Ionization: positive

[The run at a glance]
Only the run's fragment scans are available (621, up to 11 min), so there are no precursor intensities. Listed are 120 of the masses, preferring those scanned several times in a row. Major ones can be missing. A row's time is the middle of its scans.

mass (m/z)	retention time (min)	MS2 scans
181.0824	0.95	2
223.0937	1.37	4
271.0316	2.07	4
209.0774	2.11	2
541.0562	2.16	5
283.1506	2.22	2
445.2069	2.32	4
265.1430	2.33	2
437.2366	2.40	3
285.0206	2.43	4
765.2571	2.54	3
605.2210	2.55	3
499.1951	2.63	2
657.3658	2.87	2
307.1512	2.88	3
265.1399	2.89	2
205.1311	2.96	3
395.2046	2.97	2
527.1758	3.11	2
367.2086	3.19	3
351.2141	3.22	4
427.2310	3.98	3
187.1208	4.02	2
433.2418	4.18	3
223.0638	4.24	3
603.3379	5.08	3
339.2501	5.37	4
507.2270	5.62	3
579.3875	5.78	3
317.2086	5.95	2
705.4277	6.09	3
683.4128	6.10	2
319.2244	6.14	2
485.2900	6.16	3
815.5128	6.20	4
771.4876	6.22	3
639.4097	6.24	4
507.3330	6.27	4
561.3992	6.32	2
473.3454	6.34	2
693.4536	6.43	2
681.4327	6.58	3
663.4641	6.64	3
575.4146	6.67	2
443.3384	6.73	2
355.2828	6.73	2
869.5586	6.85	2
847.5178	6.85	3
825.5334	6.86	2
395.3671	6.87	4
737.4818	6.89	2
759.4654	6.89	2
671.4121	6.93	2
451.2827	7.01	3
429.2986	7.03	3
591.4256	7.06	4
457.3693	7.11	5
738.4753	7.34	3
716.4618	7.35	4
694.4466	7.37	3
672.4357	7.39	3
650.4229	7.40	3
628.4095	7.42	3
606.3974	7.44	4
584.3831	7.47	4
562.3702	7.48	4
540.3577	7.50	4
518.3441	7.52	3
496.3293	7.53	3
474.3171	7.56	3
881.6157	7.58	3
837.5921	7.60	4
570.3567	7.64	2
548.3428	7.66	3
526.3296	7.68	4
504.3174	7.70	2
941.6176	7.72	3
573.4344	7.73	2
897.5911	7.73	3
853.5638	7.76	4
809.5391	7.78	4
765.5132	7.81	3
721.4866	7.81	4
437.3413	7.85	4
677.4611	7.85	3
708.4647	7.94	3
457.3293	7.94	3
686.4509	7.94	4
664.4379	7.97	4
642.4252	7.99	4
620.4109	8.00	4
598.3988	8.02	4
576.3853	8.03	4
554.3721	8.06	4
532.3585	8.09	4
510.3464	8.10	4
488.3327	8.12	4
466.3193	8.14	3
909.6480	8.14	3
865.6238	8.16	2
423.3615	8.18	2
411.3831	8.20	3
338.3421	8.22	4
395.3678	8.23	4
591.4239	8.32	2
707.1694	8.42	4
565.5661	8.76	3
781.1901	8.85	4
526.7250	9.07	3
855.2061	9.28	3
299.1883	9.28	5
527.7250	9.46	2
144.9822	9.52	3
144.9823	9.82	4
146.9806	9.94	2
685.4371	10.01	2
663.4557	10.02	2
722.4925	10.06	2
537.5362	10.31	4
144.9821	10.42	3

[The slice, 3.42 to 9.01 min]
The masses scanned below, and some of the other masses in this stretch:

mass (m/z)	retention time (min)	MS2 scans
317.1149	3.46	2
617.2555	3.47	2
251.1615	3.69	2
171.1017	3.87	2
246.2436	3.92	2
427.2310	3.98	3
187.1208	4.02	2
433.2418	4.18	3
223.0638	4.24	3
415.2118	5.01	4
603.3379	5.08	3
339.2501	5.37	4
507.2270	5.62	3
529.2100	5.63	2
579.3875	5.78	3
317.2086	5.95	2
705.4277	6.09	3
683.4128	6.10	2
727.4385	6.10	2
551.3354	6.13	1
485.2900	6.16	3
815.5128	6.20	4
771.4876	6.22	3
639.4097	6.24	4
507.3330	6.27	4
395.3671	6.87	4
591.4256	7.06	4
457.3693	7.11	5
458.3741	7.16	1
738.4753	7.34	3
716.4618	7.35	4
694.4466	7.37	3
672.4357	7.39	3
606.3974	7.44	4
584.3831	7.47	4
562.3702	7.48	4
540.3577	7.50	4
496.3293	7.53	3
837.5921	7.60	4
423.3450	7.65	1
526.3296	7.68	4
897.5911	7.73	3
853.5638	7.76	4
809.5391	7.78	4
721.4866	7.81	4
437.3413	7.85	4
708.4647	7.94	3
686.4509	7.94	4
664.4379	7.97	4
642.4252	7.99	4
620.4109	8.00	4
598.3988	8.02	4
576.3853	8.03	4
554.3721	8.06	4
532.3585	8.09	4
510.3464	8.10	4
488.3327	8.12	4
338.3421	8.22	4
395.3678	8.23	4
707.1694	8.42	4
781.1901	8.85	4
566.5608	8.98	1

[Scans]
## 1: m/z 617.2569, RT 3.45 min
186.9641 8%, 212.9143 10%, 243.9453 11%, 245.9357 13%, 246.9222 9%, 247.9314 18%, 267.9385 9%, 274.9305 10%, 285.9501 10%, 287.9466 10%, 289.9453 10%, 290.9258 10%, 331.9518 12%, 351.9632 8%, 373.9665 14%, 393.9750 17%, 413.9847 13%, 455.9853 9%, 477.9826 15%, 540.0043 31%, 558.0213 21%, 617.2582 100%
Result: Best ion formula, uncertain: C30H42NaO12+. This scan alone may not settle the call. Much of the strong signal is not assigned to this ion.

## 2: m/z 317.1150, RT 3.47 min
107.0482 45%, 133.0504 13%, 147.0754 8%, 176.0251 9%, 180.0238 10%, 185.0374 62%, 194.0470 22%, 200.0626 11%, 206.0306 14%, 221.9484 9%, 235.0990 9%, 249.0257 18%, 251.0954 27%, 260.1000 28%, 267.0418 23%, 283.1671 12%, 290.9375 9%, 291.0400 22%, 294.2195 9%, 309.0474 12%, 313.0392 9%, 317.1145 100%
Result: Best ion formula, uncertain: C19H18NaO3+. Another ion of the same compound would help confirm this.

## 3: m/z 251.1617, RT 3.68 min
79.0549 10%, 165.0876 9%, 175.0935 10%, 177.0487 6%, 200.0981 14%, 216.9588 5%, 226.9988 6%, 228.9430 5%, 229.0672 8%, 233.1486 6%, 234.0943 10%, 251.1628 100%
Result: Best ion formula, uncertain: C13H24NaO3+. This scan alone may not settle the call.

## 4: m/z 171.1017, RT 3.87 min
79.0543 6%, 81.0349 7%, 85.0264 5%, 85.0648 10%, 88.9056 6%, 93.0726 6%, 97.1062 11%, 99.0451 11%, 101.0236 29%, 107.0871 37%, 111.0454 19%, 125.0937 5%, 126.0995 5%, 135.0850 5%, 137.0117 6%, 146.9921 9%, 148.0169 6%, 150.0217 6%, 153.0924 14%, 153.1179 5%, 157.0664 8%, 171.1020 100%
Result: Best ion formula, uncertain: C9H15O3+.

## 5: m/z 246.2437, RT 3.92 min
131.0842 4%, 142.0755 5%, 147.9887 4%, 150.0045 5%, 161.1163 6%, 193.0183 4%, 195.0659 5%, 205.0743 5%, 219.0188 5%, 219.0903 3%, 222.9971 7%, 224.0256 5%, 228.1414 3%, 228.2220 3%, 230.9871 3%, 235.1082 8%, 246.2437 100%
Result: Best ion formula, uncertain: C14H32NO2+. This scan alone may not settle the call.

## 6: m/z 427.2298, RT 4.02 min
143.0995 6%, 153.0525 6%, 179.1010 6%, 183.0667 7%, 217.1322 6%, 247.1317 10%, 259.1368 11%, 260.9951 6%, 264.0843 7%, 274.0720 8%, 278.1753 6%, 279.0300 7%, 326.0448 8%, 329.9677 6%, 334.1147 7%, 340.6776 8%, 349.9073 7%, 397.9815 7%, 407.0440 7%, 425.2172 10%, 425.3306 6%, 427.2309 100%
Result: Best ion formula, uncertain: C20H36NaO8+. This scan alone may not settle the call.

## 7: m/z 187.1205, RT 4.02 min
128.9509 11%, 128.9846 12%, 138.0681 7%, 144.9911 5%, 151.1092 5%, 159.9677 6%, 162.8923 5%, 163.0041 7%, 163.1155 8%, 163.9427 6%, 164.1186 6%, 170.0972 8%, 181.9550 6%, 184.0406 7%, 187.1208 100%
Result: Composition C10H16N2Na+; not identified further. Another ion of the same compound would help confirm this.

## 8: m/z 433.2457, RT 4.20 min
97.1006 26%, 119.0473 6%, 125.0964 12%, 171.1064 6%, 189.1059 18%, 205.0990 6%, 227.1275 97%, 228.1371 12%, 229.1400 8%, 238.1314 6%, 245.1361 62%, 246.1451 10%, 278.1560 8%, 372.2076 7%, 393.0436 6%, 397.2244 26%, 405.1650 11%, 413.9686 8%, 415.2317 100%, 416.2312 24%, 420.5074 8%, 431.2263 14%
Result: Mass differences fit 2 H2O to 397.2244. Fragments with one fitting formula: 125.0964 C8H13O+, 97.1006 C7H13+.

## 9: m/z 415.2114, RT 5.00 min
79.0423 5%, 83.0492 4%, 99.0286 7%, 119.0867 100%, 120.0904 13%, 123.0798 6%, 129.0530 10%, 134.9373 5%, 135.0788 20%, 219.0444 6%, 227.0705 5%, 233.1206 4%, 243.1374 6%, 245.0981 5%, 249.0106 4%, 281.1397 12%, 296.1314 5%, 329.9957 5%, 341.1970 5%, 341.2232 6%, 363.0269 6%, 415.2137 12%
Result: Likely formula C24H30O6 ([M+H]+, ion C24H31O6+).

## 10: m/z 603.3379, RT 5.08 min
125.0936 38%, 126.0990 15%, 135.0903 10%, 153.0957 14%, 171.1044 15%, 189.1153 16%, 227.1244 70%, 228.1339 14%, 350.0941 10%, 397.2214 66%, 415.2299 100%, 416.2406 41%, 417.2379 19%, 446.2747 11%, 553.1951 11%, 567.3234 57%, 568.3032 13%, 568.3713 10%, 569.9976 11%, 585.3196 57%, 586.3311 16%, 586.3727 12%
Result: Best ion formula, uncertain: C30H51O12+. Another ion of the same compound would help confirm this.

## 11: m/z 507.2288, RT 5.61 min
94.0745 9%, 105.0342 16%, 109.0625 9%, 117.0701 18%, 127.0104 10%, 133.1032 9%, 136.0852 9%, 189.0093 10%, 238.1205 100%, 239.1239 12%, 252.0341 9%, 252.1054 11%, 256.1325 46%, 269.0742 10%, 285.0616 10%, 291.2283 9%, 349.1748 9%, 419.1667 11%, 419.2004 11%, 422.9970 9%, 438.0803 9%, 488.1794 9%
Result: [M+H]+ of C32H30N2O4, probably Asperphenamate, O=C(NC(COC(=O)C(Cc1ccccc1)NC(=O)c1ccccc1)Cc1ccccc1)c1ccccc1. (p = 0.79). Class: Carboxylic acids and derivatives.
Ranked candidates for C32H30N2O4 [M+H]+:
0.79 Asperphenamate, O=C(NC(COC(=O)C(Cc1ccccc1)NC(=O)c1ccccc1)Cc1ccccc1)c1ccccc1
0.21 other
Assigned peaks:
105.0342: C7H5O+ benzoyl
117.0701: C9H9+
238.1205: C13H18O4+•
256.1325: C16H18NO2+
419.1667: C32H21N+•
419.2004: C30H27O2+ (loss of C2H4N2O2)

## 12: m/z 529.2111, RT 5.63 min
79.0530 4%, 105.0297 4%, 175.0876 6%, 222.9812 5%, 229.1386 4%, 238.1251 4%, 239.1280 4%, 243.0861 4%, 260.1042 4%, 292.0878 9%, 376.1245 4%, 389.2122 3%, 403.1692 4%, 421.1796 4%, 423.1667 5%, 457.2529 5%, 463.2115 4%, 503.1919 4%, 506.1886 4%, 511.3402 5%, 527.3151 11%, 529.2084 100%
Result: Comes out with scan 11, and the two masses fit one molecule, C32H30N2O4, as [M+H]+ there and [M+Na]+ here. So this ion is probably C32H30N2NaO4+.

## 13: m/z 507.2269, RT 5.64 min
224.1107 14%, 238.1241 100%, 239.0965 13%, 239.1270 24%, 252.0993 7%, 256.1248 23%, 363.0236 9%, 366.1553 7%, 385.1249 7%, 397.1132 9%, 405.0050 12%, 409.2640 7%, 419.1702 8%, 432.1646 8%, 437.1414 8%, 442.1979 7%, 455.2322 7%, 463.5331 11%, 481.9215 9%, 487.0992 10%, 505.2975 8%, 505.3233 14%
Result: Composition C32H31N2O4+; not identified further. This scan alone may not settle the call.

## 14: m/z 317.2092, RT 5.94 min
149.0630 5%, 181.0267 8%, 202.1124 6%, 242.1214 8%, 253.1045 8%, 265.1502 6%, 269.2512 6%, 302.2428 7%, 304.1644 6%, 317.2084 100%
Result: Best ion formula, uncertain: C18H30NaO3+. This scan alone may not settle the call.

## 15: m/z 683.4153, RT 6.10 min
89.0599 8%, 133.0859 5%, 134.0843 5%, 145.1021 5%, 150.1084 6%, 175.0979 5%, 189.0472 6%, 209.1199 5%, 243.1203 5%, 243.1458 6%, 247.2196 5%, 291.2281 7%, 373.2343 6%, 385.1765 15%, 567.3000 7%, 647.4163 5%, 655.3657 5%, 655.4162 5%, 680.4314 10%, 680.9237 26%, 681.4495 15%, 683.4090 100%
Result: Fragments with one fitting formula: 133.0859 C6H13O3+, 89.0599 C4H9O2+.

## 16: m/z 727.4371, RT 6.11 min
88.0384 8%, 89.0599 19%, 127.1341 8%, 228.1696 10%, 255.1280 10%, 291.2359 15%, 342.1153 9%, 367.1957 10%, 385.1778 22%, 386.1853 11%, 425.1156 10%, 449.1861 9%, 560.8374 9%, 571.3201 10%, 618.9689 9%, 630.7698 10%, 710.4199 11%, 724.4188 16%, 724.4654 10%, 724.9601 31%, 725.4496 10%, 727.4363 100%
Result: Fragments with one fitting formula: 89.0599 C4H9O2+, 88.0384 C3H6NO2+.

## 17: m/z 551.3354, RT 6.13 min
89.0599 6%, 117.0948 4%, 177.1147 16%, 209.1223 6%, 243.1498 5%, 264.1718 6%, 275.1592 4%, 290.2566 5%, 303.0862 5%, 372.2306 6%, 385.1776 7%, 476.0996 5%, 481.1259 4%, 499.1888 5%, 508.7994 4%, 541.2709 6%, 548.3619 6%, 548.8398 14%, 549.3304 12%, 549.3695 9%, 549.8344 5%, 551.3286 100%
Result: Fragments with one fitting formula: 89.0599 C4H9O2+.

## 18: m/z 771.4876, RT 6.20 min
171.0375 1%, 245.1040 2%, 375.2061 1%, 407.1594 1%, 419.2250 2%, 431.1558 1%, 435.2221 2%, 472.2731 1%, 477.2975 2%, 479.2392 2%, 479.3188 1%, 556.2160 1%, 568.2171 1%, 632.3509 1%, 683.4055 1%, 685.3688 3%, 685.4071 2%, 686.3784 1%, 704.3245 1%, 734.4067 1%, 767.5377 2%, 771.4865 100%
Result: Best ion formula, uncertain: C41H71O13+. This scan alone may not settle the call.

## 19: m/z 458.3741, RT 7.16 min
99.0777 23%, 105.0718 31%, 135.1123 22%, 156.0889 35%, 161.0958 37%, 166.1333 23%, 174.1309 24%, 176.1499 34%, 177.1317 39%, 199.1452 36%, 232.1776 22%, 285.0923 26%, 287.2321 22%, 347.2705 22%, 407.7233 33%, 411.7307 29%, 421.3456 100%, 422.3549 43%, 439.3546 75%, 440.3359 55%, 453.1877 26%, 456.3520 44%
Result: Fragments with one fitting formula: 166.1333 C9H16N3+, 135.1123 C5H15N2O2+.

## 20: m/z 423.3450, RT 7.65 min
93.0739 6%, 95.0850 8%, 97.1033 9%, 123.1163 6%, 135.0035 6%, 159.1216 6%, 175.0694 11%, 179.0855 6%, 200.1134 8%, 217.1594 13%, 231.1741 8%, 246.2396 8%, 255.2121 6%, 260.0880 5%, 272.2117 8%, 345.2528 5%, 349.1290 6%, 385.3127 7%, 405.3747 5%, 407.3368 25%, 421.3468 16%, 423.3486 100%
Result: Fragments with one fitting formula: 123.1163 C9H15+, 95.0850 C7H11+.

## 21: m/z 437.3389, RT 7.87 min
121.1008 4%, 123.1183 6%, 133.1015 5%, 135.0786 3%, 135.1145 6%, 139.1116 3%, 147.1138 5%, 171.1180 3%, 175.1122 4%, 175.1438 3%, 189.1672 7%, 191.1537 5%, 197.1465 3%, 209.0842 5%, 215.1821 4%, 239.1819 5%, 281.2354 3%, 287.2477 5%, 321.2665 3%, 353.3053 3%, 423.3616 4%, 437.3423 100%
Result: Best ion formula, uncertain: C30H45O2+. This scan alone may not settle the call.

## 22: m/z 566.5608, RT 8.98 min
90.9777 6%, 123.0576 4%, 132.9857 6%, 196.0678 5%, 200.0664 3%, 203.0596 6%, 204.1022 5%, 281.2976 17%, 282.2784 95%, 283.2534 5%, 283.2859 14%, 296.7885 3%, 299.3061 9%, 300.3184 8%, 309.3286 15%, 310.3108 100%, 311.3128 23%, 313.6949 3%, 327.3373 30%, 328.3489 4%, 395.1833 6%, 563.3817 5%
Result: Tentative formulas, best first: C35H72N3O2+ 0.17.

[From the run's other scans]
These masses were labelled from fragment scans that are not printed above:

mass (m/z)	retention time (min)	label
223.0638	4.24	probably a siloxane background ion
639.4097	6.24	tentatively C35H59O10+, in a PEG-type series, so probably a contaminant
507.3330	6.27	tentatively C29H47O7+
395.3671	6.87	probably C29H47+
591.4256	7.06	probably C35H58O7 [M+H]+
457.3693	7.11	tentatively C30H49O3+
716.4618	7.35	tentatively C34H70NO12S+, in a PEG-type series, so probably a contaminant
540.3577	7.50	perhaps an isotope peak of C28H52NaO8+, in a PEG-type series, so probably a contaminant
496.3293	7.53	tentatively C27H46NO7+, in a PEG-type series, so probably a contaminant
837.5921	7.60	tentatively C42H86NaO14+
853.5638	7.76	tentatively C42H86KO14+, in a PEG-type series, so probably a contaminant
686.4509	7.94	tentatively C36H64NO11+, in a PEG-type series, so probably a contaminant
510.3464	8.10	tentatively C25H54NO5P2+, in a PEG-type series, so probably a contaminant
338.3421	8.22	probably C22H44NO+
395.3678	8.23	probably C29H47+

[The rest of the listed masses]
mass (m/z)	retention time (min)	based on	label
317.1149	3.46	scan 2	tentatively C19H18NaO3+
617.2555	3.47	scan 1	tentatively C30H42NaO12+ (the spectrum may be mixed)
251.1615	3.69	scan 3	tentatively C13H24NaO3+
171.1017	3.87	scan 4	tentatively C9H15O3+
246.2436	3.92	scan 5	tentatively C14H32NO2+
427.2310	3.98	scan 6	tentatively C20H36NaO8+
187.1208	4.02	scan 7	probably C10H16N2Na+
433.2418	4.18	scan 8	not assigned
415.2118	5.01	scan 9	probably C24H30O6 [M+H]+
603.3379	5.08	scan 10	tentatively C30H51O12+
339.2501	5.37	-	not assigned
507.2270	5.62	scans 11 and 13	likely Asperphenamate, C32H30N2O4 [M+H]+
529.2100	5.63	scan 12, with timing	probably [M+Na]+ of the molecule that gives 507.2270 (likely Asperphenamate)
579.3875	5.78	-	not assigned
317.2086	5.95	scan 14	tentatively C18H30NaO3+
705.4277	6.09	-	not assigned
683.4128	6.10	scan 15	not assigned
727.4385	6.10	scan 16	not assigned
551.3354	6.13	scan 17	not assigned
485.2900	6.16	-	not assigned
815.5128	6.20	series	likely a PEG-type polymer or detergent, one of a series with steps of C2H4O
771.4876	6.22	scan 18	tentatively C41H71O13+, in a PEG-type series, so probably a contaminant
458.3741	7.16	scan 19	not assigned
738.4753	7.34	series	likely a PEG-type polymer or detergent, one of a series with steps of C2H4O
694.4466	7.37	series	likely a PEG-type polymer or detergent, one of a series with steps of C2H4O
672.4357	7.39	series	likely a PEG-type polymer or detergent, one of a series with steps of C2H4O
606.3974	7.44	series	likely a PEG-type polymer or detergent, one of a series with steps of C2H4O
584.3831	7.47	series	likely a PEG-type polymer or detergent, one of a series with steps of C2H4O
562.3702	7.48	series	likely a PEG-type polymer or detergent, one of a series with steps of C2H4O
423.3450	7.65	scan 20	not assigned
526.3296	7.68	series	likely a PEG-type polymer or detergent, one of a series with steps of C2H4O
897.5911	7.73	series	likely a PEG-type polymer or detergent, one of a series with steps of C2H4O
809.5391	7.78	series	likely a PEG-type polymer or detergent, one of a series with steps of C2H4O
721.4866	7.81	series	likely a PEG-type polymer or detergent, one of a series with steps of C2H4O
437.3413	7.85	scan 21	tentatively C30H45O2+
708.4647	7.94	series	likely a PEG-type polymer or detergent, one of a series with steps of C2H4O
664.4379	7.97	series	likely a PEG-type polymer or detergent, one of a series with steps of C2H4O
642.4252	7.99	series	likely a PEG-type polymer or detergent, one of a series with steps of C2H4O
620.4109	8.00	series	likely a PEG-type polymer or detergent, one of a series with steps of C2H4O
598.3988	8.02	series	likely a PEG-type polymer or detergent, one of a series with steps of C2H4O
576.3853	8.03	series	likely a PEG-type polymer or detergent, one of a series with steps of C2H4O
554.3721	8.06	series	likely a PEG-type polymer or detergent, one of a series with steps of C2H4O
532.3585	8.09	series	likely a PEG-type polymer or detergent, one of a series with steps of C2H4O
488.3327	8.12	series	likely a PEG-type polymer or detergent, one of a series with steps of C2H4O
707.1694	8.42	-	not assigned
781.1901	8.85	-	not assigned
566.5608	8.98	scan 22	not assigned

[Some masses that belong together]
- At 5.62 min, 2 masses probably come from one molecule, likely Asperphenamate (C32H30N2O4): 507.2270 [M+H]+ and 529.2100 [M+Na]+.